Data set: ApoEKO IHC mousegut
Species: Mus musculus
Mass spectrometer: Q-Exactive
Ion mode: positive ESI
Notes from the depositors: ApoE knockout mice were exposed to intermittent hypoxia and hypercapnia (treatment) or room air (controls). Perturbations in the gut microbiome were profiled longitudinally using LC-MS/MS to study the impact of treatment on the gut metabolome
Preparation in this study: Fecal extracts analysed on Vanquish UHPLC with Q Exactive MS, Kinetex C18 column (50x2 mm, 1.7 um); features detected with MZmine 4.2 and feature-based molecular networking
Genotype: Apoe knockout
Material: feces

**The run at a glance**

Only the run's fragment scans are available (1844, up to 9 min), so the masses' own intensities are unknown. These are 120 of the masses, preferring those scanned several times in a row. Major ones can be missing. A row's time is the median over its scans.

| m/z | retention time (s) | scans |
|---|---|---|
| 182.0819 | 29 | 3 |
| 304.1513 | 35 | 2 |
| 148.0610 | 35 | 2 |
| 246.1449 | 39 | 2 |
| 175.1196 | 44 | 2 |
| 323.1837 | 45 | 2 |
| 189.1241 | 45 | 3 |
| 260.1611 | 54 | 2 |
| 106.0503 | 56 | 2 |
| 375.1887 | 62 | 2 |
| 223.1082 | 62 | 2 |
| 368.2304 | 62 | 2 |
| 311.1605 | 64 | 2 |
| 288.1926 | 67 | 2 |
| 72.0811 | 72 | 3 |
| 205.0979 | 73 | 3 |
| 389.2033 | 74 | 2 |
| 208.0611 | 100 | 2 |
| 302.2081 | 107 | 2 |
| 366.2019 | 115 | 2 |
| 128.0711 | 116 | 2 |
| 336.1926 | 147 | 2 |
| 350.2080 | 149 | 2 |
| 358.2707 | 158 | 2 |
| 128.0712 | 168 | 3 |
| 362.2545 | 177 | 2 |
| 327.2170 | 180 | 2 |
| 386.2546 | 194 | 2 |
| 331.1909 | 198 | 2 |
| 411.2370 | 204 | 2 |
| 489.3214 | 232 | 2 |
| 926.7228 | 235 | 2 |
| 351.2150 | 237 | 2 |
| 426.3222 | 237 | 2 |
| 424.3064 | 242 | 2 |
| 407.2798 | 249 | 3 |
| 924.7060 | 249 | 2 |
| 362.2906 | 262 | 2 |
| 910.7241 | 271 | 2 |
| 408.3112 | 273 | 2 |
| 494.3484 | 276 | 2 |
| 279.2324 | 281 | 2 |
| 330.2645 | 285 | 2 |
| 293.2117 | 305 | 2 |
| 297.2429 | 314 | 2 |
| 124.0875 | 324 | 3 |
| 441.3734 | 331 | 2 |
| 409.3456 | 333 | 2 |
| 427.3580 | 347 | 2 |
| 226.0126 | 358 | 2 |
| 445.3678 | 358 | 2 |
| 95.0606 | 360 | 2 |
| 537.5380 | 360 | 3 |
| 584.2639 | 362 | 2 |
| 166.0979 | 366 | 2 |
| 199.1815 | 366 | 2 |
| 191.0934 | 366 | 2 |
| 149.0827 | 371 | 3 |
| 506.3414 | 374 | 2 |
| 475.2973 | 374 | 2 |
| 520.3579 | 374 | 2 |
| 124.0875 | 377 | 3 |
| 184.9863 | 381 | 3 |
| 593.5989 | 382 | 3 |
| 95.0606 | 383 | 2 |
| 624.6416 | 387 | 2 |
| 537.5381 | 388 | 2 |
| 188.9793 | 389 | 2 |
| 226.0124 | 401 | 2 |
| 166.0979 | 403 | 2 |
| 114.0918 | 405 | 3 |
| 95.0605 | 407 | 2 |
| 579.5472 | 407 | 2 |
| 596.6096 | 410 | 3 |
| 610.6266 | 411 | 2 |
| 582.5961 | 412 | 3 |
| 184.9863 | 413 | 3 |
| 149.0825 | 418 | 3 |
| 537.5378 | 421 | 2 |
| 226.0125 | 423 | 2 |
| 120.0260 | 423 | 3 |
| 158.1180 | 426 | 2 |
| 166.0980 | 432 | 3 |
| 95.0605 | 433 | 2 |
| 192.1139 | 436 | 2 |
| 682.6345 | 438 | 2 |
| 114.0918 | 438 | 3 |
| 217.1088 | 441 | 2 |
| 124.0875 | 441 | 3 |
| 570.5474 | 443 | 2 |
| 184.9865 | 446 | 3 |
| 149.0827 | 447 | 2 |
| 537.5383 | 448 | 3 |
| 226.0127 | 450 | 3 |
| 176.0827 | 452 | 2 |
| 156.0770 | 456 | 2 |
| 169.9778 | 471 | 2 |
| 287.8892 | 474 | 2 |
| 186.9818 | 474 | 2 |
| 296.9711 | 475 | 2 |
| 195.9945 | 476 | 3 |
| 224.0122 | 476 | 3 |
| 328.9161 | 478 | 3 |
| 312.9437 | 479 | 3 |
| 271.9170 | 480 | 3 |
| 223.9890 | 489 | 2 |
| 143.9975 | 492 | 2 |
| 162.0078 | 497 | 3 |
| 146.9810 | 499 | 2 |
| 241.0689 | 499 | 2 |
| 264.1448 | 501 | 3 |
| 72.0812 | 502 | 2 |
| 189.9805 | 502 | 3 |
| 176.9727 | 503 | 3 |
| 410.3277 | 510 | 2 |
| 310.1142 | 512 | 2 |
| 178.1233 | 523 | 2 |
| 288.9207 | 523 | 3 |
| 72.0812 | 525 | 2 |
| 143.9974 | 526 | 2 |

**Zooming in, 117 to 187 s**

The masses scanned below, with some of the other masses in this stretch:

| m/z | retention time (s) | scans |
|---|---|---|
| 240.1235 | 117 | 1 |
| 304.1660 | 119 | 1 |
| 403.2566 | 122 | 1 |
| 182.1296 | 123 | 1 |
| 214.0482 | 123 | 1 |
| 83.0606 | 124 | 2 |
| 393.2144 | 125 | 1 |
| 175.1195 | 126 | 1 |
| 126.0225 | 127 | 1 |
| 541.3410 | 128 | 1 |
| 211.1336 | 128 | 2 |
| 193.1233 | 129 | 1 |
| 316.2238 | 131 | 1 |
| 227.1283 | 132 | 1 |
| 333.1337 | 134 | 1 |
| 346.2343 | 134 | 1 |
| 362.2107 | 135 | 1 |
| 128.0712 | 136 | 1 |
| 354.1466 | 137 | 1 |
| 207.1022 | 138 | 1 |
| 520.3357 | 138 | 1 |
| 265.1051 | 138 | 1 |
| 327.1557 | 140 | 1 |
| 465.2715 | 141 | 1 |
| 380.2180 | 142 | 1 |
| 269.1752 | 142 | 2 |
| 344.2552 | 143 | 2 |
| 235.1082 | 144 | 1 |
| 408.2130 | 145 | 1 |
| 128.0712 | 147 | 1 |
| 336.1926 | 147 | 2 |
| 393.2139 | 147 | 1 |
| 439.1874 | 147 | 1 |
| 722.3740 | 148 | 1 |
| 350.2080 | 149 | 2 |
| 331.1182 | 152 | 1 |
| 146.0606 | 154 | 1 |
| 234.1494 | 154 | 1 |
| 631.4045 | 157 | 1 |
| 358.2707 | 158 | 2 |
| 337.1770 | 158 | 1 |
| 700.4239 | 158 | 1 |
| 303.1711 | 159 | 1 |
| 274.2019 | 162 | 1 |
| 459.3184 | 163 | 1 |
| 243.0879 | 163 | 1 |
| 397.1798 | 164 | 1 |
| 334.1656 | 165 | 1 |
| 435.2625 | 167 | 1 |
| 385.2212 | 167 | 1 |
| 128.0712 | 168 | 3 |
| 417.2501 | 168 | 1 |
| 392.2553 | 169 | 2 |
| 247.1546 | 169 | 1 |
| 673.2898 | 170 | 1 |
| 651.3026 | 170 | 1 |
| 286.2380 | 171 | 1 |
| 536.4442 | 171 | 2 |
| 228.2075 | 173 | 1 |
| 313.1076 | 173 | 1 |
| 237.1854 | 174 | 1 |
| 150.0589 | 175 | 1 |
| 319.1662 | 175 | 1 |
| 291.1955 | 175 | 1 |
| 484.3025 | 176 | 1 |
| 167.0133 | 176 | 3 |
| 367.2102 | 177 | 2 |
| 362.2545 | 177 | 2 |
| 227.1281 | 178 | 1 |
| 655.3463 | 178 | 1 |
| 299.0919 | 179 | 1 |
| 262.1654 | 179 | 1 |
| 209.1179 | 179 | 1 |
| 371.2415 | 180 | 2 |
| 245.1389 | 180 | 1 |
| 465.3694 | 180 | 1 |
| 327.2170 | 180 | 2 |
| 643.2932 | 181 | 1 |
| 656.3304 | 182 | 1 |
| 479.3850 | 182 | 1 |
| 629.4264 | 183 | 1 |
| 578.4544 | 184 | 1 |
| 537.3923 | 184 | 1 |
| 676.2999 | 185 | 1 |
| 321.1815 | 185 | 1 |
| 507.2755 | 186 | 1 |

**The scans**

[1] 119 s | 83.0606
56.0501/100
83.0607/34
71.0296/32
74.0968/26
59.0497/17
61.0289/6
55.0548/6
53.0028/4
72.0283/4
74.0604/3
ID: Ion C4H7N2+, likely [M+H]+ of C4H6N2; structure open.
Chance of each structure for C4H6N2 [M+H]+: Fomepizole, Cc1cn[nH]c1 (0.31); 4-methylimidazole, Cc1cnc[nH]1 (0.06); not listed (0.63)
Peak assignments: 56.0501: C3H6N+ loss of HCN; 83.0607: C4H7N2+ (precursor)

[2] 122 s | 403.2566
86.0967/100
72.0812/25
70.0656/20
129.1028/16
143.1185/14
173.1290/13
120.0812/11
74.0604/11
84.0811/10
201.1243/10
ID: Ion C18H35N4O6+, likely [M+H]+ of C18H34N4O6; structure open.
Peak assignments: 70.0656: C4H8N+; 72.0812: C4H10N+; 74.0604: C3H8NO+; 84.0811: C5H10N+; 86.0967: C5H12N+; 120.0812: C8H10N+; 129.1028: C6H13N2O+; 143.1185: C7H15N2O+; 173.1290: C8H17N2O2+; 201.1243: C9H17N2O3+

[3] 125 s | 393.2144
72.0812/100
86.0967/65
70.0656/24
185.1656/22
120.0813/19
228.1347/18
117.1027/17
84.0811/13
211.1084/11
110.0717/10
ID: [M+H]+ of C19H28N4O5; probably Val-Gln-Phe, CC(C)C(N)C(=O)NC(CCC(N)=O)C(=O)NC(Cc1ccccc1)C(=O)O or a near isomer.
Peak assignments: 70.0656: C4H8N+; 72.0812: C4H10N+; 84.0811: C5H10N+; 86.0967: C5H12N+; 110.0717: C5H8N3+; 117.1027: C5H13N2O+; 120.0813: C8H10N+; 185.1656: C10H21N2O+; 211.1084: C10H15N2O3+ loss of C9H14N2O2; 228.1347: C10H18N3O3+ loss of C9H11NO2

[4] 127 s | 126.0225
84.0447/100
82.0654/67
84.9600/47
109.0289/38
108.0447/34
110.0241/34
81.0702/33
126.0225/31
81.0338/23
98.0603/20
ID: The ion is C2H8NO3S+. Much of the strong signal is not assigned to this ion.

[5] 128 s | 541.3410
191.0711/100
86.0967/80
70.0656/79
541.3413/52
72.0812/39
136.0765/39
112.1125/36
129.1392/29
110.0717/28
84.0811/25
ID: Ion formula probably C30H45N4O5+.
Peak assignments: 70.0656: C4H8N+; 72.0812: C4H10N+; 84.0811: C5H10N+; 86.0967: C5H12N+; 110.0717: C5H8N3+; 112.1125: C7H14N+; 129.1392: C7H17N2+; 136.0765: C8H10NO+; 191.0711: C11H11O3+; 541.3413: C30H45N4O5+ (precursor)

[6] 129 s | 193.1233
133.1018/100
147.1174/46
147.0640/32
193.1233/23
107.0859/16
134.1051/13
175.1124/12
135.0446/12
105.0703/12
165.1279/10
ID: Likely Jasmonic acid, CCC=CCC1C(=O)CCC1CC(=O)O (C12H18O3, [M+H-H2O]+).
Chance of each structure for C12H18O3 [M+H-H2O]+: Jasmonic acid, CCC=CCC1C(=O)CCC1CC(=O)O (0.74); not listed (0.26)
Peak assignments: 105.0703: C8H9+ loss of C4H8O2; 107.0859: C8H11+ loss of C4H6O2; 133.1018: C10H13+ loss of C2H4O2; 135.0446: C8H7O2+ loss of C4H10; 147.1174: C11H15+ loss of CH2O2; 165.1279: C11H17O+ loss of CO; 175.1124: C12H15O+ loss of H2O; 193.1233: C12H17O2+ (precursor)

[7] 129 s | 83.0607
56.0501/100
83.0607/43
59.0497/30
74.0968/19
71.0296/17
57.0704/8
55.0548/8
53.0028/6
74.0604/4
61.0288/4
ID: Ion C4H7N2+, likely [M+H]+ of C4H6N2; structure open.
Chance of each structure for C4H6N2 [M+H]+: Fomepizole, Cc1cn[nH]c1 (0.31); 4-methylimidazole, Cc1cnc[nH]1 (0.06); not listed (0.63)
Peak assignments: 56.0501: C3H6N+ loss of HCN; 83.0607: C4H7N2+ (precursor)

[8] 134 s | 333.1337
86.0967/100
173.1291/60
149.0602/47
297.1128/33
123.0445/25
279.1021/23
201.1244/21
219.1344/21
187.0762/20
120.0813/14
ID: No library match. No confident formula. Neutral losses: 2 H2O to 297.1128, 3 H2O to 279.1021, C6H10O4 to 187.0762. By mass alone: 173.1291 C8H17N2O2+, 123.0445 C7H7O2+, 120.0813 C8H10N+, 86.0967 C5H12N+.

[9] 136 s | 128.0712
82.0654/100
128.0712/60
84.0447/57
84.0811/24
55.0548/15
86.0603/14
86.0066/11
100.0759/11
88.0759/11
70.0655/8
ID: Ion C6H10NO2+, likely [M+H]+ of C6H9NO2; structure open.
Chance of each structure for C6H11NO3 [M+H-H2O]+: Allysine, NC(CCCC=O)C(=O)O (0.10); 5-oxo-norleucine, CC(=O)CCC(N)C(=O)O (0.05); not listed (0.85)
Peak assignments: 55.0548: C4H7+ loss of C2H3NO2; 70.0655: C4H8N+ loss of C2H2O2; 82.0654: C5H8N+ loss of CH2O2; 84.0447: C4H6NO+ loss of C2H4O; 84.0811: C5H10N+ loss of CO2; 86.0603: C4H8NO+ loss of C2H2O; 100.0759: C5H10NO+ loss of CO; 128.0712: C6H10NO2+ (precursor)

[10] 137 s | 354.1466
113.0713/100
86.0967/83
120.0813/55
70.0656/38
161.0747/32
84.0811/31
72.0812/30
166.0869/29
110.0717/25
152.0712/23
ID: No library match. Tentative formulas, best first: C16H21FN3O5+, score 0.84. Top candidate: [M+H]+ of C16H20FN3O5. Under C16H21FN3O5+: fragment formulas: 166.0869 C9H12NO2+, 152.0712 C8H10NO2+, 120.0813 C8H10N+, 113.0713 C5H9N2O+, 110.0717 C5H8N3+, 86.0967 C5H12N+, 84.0811 C5H10N+, 72.0812 C4H10N+, 70.0656 C4H8N+.

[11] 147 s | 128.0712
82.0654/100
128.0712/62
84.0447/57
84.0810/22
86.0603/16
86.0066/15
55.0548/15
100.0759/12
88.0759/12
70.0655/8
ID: The ion is C6H10NO2+.
Chance of each structure for C6H11NO3 [M+H-H2O]+: Allysine, NC(CCCC=O)C(=O)O (0.07); 5-oxo-norleucine, CC(=O)CCC(N)C(=O)O (0.04); 4-amino-5-oxohexanoic acid, CC(=O)C(N)CCC(=O)O (0.04); not listed (0.85)
Peak assignments: 55.0548: C4H7+ loss of C2H3NO2; 70.0655: C4H8N+ loss of C2H2O2; 82.0654: C5H8N+ loss of CH2O2; 84.0447: C4H6NO+ loss of C2H4O; 84.0810: C5H10N+ loss of CO2; 86.0603: C4H8NO+ loss of C2H2O; 100.0759: C5H10NO+ loss of CO; 128.0712: C6H10NO2+ (precursor)

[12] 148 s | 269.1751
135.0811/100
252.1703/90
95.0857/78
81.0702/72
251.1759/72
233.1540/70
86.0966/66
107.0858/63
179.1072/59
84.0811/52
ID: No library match. No confident formula. Neutral losses: 2 H2O to 233.1540. By mass alone: 135.0811 C9H11O+, 107.0858 C8H11+, 95.0857 C7H11+, 86.0966 C5H12N+, 84.0811 C5H10N+, 81.0702 C6H9+.

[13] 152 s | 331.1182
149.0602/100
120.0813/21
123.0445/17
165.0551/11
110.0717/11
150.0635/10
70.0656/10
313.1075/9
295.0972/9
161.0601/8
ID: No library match. No confident formula. By mass alone: 123.0445 C7H7O2+, 120.0813 C8H10N+, 110.0717 C5H8N3+, 70.0656 C4H8N+.

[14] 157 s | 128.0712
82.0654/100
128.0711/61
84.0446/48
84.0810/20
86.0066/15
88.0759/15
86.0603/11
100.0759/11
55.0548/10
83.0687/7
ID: The ion is C6H10NO2+. Likely class: Carboxylic acids and derivatives.
Chance of each structure for C6H11NO3 [M+H-H2O]+: Allysine, NC(CCCC=O)C(=O)O (0.07); 5-oxo-norleucine, CC(=O)CCC(N)C(=O)O (0.04); 4-amino-5-oxohexanoic acid, CC(=O)C(N)CCC(=O)O (0.04); not listed (0.85)
Peak assignments: 55.0548: C4H7+ loss of C2H3NO2; 82.0654: C5H8N+ loss of CH2O2; 84.0446: C4H6NO+ loss of C2H4O; 84.0810: C5H10N+ loss of CO2; 86.0603: C4H8NO+ loss of C2H2O; 100.0759: C5H10NO+ loss of CO; 128.0711: C6H10NO2+ (precursor)

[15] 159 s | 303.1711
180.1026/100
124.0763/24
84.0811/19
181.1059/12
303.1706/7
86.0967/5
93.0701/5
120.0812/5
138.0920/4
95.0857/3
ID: Ion formula probably C17H23N2O3+.
Peak assignments: 84.0811: C5H10N+; 86.0967: C5H12N+; 93.0701: C7H9+; 120.0812: C8H10N+ loss of C9H13NO3; 124.0763: C7H10NO+ loss of C10H13NO2; 180.1026: C10H14NO2+ loss of C7H9NO; 303.1706: C17H23N2O3+ (precursor)

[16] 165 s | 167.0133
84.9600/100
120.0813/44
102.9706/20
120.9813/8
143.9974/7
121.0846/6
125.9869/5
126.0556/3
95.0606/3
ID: Reads as calcium adduct ion (CaC5H7N2O2+).

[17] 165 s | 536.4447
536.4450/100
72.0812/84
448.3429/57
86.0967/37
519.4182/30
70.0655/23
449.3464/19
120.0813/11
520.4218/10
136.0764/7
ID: Ion C31H58N3O4+, likely [M+H]+ of C31H57N3O4; structure open.
Chance of each structure for C31H57N3O4 [M+H]+: CC(CCC(=O)NCCCNCCCCN)C1CCC2C3C(O)C(O)C4CC(O)CCC4(C)C3CCC12C (in silico) (0.09); Spermidine-CA, CC(CCC(=O)NCCCNCCCCN)C1CCC2C3C(O)CC4CC(O)CCC4(C)C3CC(O)C12C (in silico) (0.03); not listed (0.88)
Peak assignments: 70.0655: C4H8N+; 72.0812: C4H10N+; 86.0967: C5H12N+; 120.0813: C8H10N+; 136.0764: C8H10NO+; 448.3429: C27H46NO4+ loss of C4H12N2; 519.4182: C31H55N2O4+ loss of NH3; 536.4450: C31H58N3O4+ (precursor)

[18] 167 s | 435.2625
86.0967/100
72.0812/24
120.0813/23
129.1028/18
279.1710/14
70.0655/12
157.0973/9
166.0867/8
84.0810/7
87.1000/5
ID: Ion C22H35N4O5+, likely [M+H]+ of C22H34N4O5; structure open.
Chance of each structure for C22H34N4O5 [M+H]+: CC(C)CC(NC(=O)CNC(=O)C(N)C(C)C)C(=O)NC(Cc1ccccc1)C(=O)O (in silico) (0.14); not listed (0.86)
Peak assignments: 70.0655: C4H8N+; 72.0812: C4H10N+; 84.0810: C5H10N+; 86.0967: C5H12N+; 120.0813: C8H10N+; 129.1028: C6H13N2O+; 157.0973: C7H13N2O2+; 166.0867: C9H12NO2+; 279.1710: C15H23N2O3+ loss of C7H12N2O2

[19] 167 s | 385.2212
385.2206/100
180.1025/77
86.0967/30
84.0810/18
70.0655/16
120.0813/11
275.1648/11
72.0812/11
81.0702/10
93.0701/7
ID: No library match. No confident formula. By mass alone: 120.0813 C8H10N+, 93.0701 C7H9+, 86.0967 C5H12N+, 84.0810 C5H10N+, 81.0702 C6H9+, 72.0812 C4H10N+, 70.0655 C4H8N+.

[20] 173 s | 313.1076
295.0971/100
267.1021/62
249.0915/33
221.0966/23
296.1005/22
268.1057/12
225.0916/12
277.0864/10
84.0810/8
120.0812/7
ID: Ion C18H17O5+, likely [M+H]+ of C18H16O5; structure open.
Peak assignments: 221.0966: C16H13O+ loss of C2H4O4; 225.0916: C15H13O2+ loss of C3H4O3; 249.0915: C17H13O2+ loss of CH2O2 + H2O; 267.1021: C17H15O3+ loss of CH2O2; 277.0864: C18H13O3+ loss of 2 H2O; 295.0971: C18H15O4+ loss of H2O

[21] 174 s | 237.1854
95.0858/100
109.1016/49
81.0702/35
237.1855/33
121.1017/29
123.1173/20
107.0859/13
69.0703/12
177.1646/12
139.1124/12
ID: The ion is C15H25O2+.
Peak assignments: 69.0703: C5H9+ loss of C10H16O2; 81.0702: C6H9+ loss of C9H16O2; 95.0858: C7H11+ loss of C8H14O2; 107.0859: C8H11+ loss of C7H14O2; 109.1016: C8H13+ loss of C7H12O2; 121.1017: C9H13+ loss of C6H12O2; 123.1173: C9H15+ loss of C6H10O2; 139.1124: C9H15O+ loss of C6H10O; 177.1646: C13H21+ loss of C2H4O2; 237.1855: C15H25O2+ (precursor)

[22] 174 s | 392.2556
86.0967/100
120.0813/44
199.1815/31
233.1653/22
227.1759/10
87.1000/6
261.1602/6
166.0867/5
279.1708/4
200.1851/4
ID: Ion C21H34N3O4+, likely [M+H]+ of C21H33N3O4; structure open.
Chance of each structure for C21H33N3O4 [M+H]+: Leu-Leu-Phe, CC(C)CC(N)C(=O)NC(CC(C)C)C(=O)NC(Cc1ccccc1)C(=O)O (0.14); Ile-Leu-Phe, CCC(C)C(N)C(=O)NC(CC(C)C)C(=O)NC(Cc1ccccc1)C(=O)O (0.05); Ile-Ile-Phe, CCC(C)C(N)C(=O)NC(C(=O)NC(Cc1ccccc1)C(=O)O)C(C)CC (0.04); Leu-Ile-Phe, CCC(C)C(NC(=O)C(N)CC(C)C)C(=O)NC(Cc1ccccc1)C(=O)O (0.03); not listed (0.74)
Peak assignments: 86.0967: C5H12N+; 120.0813: C8H10N+; 166.0867: C9H12NO2+; 199.1815: C11H23N2O+ loss of C10H11NO3; 227.1759: C12H23N2O2+ loss of C9H11NO2; 233.1653: C14H21N2O+ loss of C7H13NO3; 261.1602: C15H21N2O2+ loss of C6H13NO2; 279.1708: C15H23N2O3+ loss of C6H11NO

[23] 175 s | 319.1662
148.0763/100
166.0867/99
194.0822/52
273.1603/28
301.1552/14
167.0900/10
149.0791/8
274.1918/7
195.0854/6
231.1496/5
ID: Ion C17H23N2O4+, likely [M+H]+ of C17H22N2O4; structure open.
Peak assignments: 148.0763: C9H10NO+ loss of C8H13NO3; 166.0867: C9H12NO2+ loss of C8H11NO2; 194.0822: C10H12NO3+ loss of C7H11NO; 231.1496: C14H19N2O+ loss of C3H4O3; 273.1603: C16H21N2O2+ loss of CH2O2; 301.1552: C17H21N2O3+ loss of H2O

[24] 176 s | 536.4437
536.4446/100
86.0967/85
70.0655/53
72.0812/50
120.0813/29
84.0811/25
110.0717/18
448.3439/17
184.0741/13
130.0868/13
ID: The ion is C31H58N3O4+.
Peak assignments: 70.0655: C4H8N+; 72.0812: C4H10N+; 84.0811: C5H10N+; 86.0967: C5H12N+; 110.0717: C5H8N3+; 120.0813: C8H10N+; 130.0868: C6H12NO2+; 448.3439: C27H46NO4+ loss of C4H12N2; 536.4446: C31H58N3O4+ (precursor)

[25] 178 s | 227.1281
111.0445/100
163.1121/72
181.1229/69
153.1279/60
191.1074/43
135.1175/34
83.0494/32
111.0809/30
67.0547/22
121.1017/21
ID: The ion is C12H19O4+. May be an in-source fragment.
Peak assignments: 67.0547: C5H7+ loss of C7H12O4; 83.0494: C5H7O+ loss of C7H12O3; 111.0445: C6H7O2+ loss of C6H12O2; 111.0809: C7H11O+ loss of C5H8O3; 121.1017: C9H13+ loss of C3H6O4; 135.1175: C10H15+ loss of C2H4O4; 153.1279: C10H17O+ loss of C2H2O3; 163.1121: C11H15O+ loss of CH2O2 + H2O; 181.1229: C11H17O2+ loss of CH2O2; 191.1074: C12H15O2+ loss of 2 H2O

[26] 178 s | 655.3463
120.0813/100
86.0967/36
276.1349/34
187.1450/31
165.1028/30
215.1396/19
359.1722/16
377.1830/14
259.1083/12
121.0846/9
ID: Ion C33H47N6O8+, likely [M+H]+ of C33H46N6O8; structure open. Likely class: Carboxylic acids and derivatives.
Peak assignments: 86.0967: C5H12N+; 120.0813: C8H10N+; 165.1028: C9H13N2O+; 187.1450: C9H19N2O2+; 215.1396: C10H19N2O3+; 259.1083: C14H15N2O3+; 276.1349: C14H18N3O3+; 377.1830: C18H25N4O5+

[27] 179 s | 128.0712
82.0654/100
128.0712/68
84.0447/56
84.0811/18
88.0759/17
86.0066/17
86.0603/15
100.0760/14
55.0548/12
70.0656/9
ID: The ion is C6H10NO2+.
Chance of each structure for C6H11NO3 [M+H-H2O]+: Allysine, NC(CCCC=O)C(=O)O (0.07); 5-oxo-norleucine, CC(=O)CCC(N)C(=O)O (0.04); 4-amino-5-oxohexanoic acid, CC(=O)C(N)CCC(=O)O (0.04); not listed (0.85)
Peak assignments: 55.0548: C4H7+ loss of C2H3NO2; 70.0656: C4H8N+ loss of C2H2O2; 82.0654: C5H8N+ loss of CH2O2; 84.0447: C4H6NO+ loss of C2H4O; 84.0811: C5H10N+ loss of CO2; 86.0603: C4H8NO+ loss of C2H2O; 100.0760: C5H10NO+ loss of CO; 128.0712: C6H10NO2+ (precursor)

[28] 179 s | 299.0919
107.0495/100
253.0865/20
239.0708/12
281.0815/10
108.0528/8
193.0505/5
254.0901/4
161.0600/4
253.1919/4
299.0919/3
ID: The ion is C17H15O5+.
Peak assignments: 107.0495: C7H7O+ loss of C10H8O4; 161.0600: C10H9O2+ loss of C7H6O3; 193.0505: C10H9O4+ loss of C7H6O; 239.0708: C15H11O3+ loss of C2H4O2; 253.0865: C16H13O3+ loss of CH2O2; 281.0815: C17H13O4+ loss of H2O; 299.0919: C17H15O5+ (precursor)

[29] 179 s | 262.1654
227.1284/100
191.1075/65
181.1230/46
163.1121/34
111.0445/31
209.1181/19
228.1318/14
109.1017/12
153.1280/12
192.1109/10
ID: Ion C12H24NO5+, likely [M+NH4]+ of C12H20O5; structure open.
Peak assignments: 109.1017: C8H13+ loss of C4H11NO5; 111.0445: C6H7O2+; 153.1280: C10H17O+ loss of C2H7NO4; 163.1121: C11H15O+; 181.1230: C11H17O2+; 191.1075: C12H15O2+; 209.1181: C12H17O3+ loss of 2 H2O + NH3; 227.1284: C12H19O4+ loss of H2O + NH3

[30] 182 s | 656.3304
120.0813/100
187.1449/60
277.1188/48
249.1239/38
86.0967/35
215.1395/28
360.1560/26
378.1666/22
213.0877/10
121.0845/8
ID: Ion C33H46N5O9+, likely [M+H]+ of C33H45N5O9; structure open.
Chance of each structure for C33H45N5O9 [M+H]+: CCC(C)C(NC(=O)C(NC(=O)C(CCC(=O)O)NC(=O)C(N)Cc1ccccc1)C(C)O)C(=O)NC(Cc1ccccc1)C(=O)O (in silico) (0.07); CC(C)CC(NC(=O)C(NC(=O)C(CCC(=O)O)NC(=O)C(N)Cc1ccccc1)C(C)O)C(=O)NC(Cc1ccccc1)C(=O)O (in silico) (0.06); not listed (0.87)
Peak assignments: 86.0967: C5H12N+; 120.0813: C8H10N+; 187.1449: C9H19N2O2+; 213.0877: C9H13N2O4+; 215.1395: C10H19N2O3+; 249.1239: C13H17N2O3+; 277.1188: C14H17N2O4+; 360.1560: C18H22N3O5+; 378.1666: C18H24N3O6+

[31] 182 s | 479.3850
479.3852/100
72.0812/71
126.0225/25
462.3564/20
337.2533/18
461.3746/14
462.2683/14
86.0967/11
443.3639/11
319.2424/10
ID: Ion C28H51N2O4+, likely [M+H]+ of C28H50N2O4; structure open. Likely class: Steroids and steroid derivatives.
Chance of each structure for C28H50N2O4 [M+H]+: CC(CCC(=O)NCCCCN)C1CCC2C3C(O)C(O)C4CC(O)CCC4(C)C3CCC12C (in silico) (0.12); Putrescine-CA, CC(CCC(=O)NCCCCN)C1CCC2C3C(O)CC4CC(O)CCC4(C)C3CC(O)C12C (0.03); not listed (0.85)
Peak assignments: 72.0812: C4H10N+; 86.0967: C5H12N+; 443.3639: C28H47N2O2+ loss of 2 H2O; 461.3746: C28H49N2O3+ loss of H2O; 479.3852: C28H51N2O4+ (precursor)

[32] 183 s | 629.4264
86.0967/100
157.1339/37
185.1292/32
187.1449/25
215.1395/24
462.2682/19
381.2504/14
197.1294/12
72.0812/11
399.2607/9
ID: Ion C30H57N6O8+, likely [M+H]+ of C30H56N6O8; structure open.
Peak assignments: 72.0812: C4H10N+; 86.0967: C5H12N+; 157.1339: C8H17N2O+; 185.1292: C9H17N2O2+; 187.1449: C9H19N2O2+; 197.1294: C10H17N2O2+; 215.1395: C10H19N2O3+; 399.2607: C19H35N4O5+

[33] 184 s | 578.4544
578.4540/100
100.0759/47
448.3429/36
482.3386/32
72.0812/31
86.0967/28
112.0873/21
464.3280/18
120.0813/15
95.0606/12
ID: Ion C33H60N3O5+, likely [M+H]+ of C33H59N3O5; structure open.
Chance of each structure for C33H59N3O5 [M+H]+: CC(=O)NCCCCNCCCNC(=O)CCC(C)C1CCC2C3C(O)C(O)C4CC(O)CCC4(C)C3CCC12C (0.39); not listed (0.61)
Peak assignments: 72.0812: C4H10N+; 86.0967: C5H12N+; 95.0606: C5H7N2+; 100.0759: C5H10NO+; 112.0873: C5H10N3+; 120.0813: C8H10N+; 448.3429: C27H46NO4+ loss of C6H14N2O; 578.4540: C33H60N3O5+ (precursor)

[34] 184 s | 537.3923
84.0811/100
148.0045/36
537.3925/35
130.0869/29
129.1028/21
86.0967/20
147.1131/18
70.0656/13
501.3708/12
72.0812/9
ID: Ion C30H53N2O6+, likely [M+H]+ of C30H52N2O6; structure open.
Chance of each structure for C30H52N2O6 [M+H]+: Lys-bMCA, CC(CCC(=O)NC(CCCCN)C(=O)O)C1CCC2C3C(O)C(O)C4CC(O)CCC4(C)C3CCC12C (in silico) (0.07); Lys-CA, CC(CCC(=O)NC(CCCCN)C(=O)O)C1CCC2C3C(O)CC4CC(O)CCC4(C)C3CC(O)C12C (0.05); not listed (0.88)
Peak assignments: 70.0656: C4H8N+; 72.0812: C4H10N+; 84.0811: C5H10N+; 86.0967: C5H12N+; 129.1028: C6H13N2O+; 130.0869: C6H12NO2+; 147.1131: C6H15N2O2+; 501.3708: C30H49N2O4+ loss of 2 H2O; 537.3925: C30H53N2O6+ (precursor)

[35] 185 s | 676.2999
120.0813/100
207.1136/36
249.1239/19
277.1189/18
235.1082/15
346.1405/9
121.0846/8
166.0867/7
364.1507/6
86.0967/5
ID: Ion C35H42N5O9+, likely [M+H]+ of C35H41N5O9; structure open. Likely class: Carboxylic acids and derivatives.
Chance of each structure for C35H41N5O9 [M+H]+: NC(Cc1ccccc1)C(=O)NC(CCC(=O)O)C(=O)NC(CO)C(=O)NC(Cc1ccccc1)C(=O)NC(Cc1ccccc1)C(=O)O (in silico) (0.19); NC(CO)C(=O)NC(Cc1ccccc1)C(=O)NC(CCC(=O)O)C(=O)NC(Cc1ccccc1)C(=O)NC(Cc1ccccc1)C(=O)O (in silico) (0.03); not listed (0.78)
Peak assignments: 86.0967: C5H12N+; 120.0813: C8H10N+; 166.0867: C9H12NO2+; 207.1136: C11H15N2O2+; 235.1082: C12H15N2O3+; 249.1239: C13H17N2O3+; 277.1189: C14H17N2O4+; 346.1405: C17H20N3O5+; 364.1507: C17H22N3O6+

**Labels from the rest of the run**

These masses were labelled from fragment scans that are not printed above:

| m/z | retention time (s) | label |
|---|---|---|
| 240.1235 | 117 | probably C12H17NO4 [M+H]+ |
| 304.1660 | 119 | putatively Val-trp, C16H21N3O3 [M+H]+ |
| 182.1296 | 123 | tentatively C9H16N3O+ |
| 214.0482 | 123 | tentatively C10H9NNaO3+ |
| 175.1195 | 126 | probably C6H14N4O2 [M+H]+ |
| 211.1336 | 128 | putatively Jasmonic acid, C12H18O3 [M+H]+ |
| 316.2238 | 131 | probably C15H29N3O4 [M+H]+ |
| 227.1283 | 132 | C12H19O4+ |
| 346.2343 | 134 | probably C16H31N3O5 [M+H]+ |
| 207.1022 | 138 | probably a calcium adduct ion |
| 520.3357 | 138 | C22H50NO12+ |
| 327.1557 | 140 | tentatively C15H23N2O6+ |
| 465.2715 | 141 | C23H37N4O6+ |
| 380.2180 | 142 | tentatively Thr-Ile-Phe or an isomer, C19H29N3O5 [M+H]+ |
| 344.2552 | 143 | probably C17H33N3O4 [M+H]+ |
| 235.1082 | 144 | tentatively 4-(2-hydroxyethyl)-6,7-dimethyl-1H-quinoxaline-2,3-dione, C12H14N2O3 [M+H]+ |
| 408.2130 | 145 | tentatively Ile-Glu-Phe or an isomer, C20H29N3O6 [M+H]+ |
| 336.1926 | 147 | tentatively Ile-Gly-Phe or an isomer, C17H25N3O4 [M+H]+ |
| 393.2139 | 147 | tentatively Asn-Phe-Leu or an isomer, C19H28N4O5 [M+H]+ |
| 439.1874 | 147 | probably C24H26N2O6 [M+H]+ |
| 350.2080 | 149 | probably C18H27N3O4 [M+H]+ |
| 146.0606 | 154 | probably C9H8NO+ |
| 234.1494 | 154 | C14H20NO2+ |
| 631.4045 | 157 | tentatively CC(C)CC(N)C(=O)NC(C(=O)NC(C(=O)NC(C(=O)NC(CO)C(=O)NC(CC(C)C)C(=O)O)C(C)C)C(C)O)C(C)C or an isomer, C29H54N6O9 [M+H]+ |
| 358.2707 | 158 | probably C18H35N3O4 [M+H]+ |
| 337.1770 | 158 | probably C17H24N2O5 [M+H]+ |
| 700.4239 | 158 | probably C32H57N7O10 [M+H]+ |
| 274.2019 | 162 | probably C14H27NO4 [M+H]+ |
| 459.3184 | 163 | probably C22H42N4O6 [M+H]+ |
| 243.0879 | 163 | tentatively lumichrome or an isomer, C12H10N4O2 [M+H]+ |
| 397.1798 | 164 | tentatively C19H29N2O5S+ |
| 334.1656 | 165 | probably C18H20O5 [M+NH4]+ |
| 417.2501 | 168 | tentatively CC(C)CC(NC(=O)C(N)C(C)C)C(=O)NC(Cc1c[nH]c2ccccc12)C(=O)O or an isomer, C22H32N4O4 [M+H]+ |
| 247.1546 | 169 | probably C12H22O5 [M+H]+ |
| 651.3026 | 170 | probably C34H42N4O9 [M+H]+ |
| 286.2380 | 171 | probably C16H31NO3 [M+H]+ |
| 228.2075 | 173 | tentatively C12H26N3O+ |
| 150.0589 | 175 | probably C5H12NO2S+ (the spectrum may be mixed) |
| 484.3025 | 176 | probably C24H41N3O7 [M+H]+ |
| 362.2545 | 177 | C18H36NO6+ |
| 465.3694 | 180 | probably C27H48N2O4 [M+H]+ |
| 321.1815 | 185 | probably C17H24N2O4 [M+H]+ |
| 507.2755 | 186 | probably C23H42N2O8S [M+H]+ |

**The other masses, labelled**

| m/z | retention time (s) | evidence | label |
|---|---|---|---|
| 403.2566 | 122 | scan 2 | probably C18H34N4O6 [M+H]+ |
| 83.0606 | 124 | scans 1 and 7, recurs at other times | probably C4H6N2 [M+H]+ (perhaps background, or a peak's tail) |
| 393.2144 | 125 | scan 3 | likely Val-Gln-Phe or an isomer, C19H28N4O5 [M+H]+ |
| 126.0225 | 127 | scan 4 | probably C2H8NO3S+ (the spectrum may be mixed) |
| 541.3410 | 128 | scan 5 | tentatively C30H45N4O5+ |
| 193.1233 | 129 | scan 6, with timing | probably [M+H-H2O]+ of the molecule that gives 211.1336 (putatively Jasmonic acid) |
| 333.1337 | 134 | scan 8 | unknown |
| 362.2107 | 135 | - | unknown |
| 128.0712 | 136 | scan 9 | probably C6H9NO2 [M+H]+ |
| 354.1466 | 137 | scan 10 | unknown |
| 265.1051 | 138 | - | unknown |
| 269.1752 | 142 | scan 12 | unknown |
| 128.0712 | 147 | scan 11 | C6H10NO2+ |
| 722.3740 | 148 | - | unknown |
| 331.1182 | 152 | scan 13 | unknown |
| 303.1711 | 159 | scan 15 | tentatively C17H23N2O3+ |
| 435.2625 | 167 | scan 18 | probably C22H34N4O5 [M+H]+ |
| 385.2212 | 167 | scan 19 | unknown |
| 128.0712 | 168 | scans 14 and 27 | C6H10NO2+ |
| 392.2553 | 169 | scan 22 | probably C21H33N3O4 [M+H]+ |
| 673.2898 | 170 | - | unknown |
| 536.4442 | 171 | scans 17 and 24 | probably C31H57N3O4 [M+H]+ |
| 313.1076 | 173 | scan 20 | probably C18H16O5 [M+H]+ |
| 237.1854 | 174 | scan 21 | C15H25O2+ |
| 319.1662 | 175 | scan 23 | probably C17H22N2O4 [M+H]+ |
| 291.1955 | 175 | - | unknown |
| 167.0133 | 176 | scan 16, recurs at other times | probably a calcium adduct ion (perhaps background, or a peak's tail) |
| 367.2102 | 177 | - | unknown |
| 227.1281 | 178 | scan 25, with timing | probably [M+H-H2O]+ of the molecule that gives 262.1654 (C12H20O5) |
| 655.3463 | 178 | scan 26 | probably C33H46N6O8 [M+H]+ |
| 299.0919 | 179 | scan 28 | C17H15O5+ |
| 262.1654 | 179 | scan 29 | probably C12H20O5 [M+NH4]+ |
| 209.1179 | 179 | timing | probably [M+H-2H2O]+ of the molecule that gives 262.1654 (C12H20O5) |
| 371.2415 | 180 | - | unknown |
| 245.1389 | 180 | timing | probably [M+H]+ of the molecule that gives 262.1654 (C12H20O5) |
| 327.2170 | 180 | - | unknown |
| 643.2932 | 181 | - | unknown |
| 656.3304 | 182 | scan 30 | probably C33H45N5O9 [M+H]+ |
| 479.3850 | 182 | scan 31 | probably C28H50N2O4 [M+H]+ |
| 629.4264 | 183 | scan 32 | probably C30H56N6O8 [M+H]+ |
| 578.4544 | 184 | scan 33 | probably C33H59N3O5 [M+H]+ |
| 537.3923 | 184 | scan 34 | probably C30H52N2O6 [M+H]+ |
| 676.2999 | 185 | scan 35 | probably C35H41N5O9 [M+H]+ |

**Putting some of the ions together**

- At 128 s, 2 masses probably come from one molecule, putatively Jasmonic acid (C12H18O3): 211.1336 [M+H]+ and 193.1233 [M+H-H2O]+.
- At 179 s, 4 masses probably come from one molecule, C12H20O5: 262.1654 [M+NH4]+, 245.1389 [M+H]+, 227.1281 [M+H-H2O]+ and 209.1179 [M+H-2H2O]+.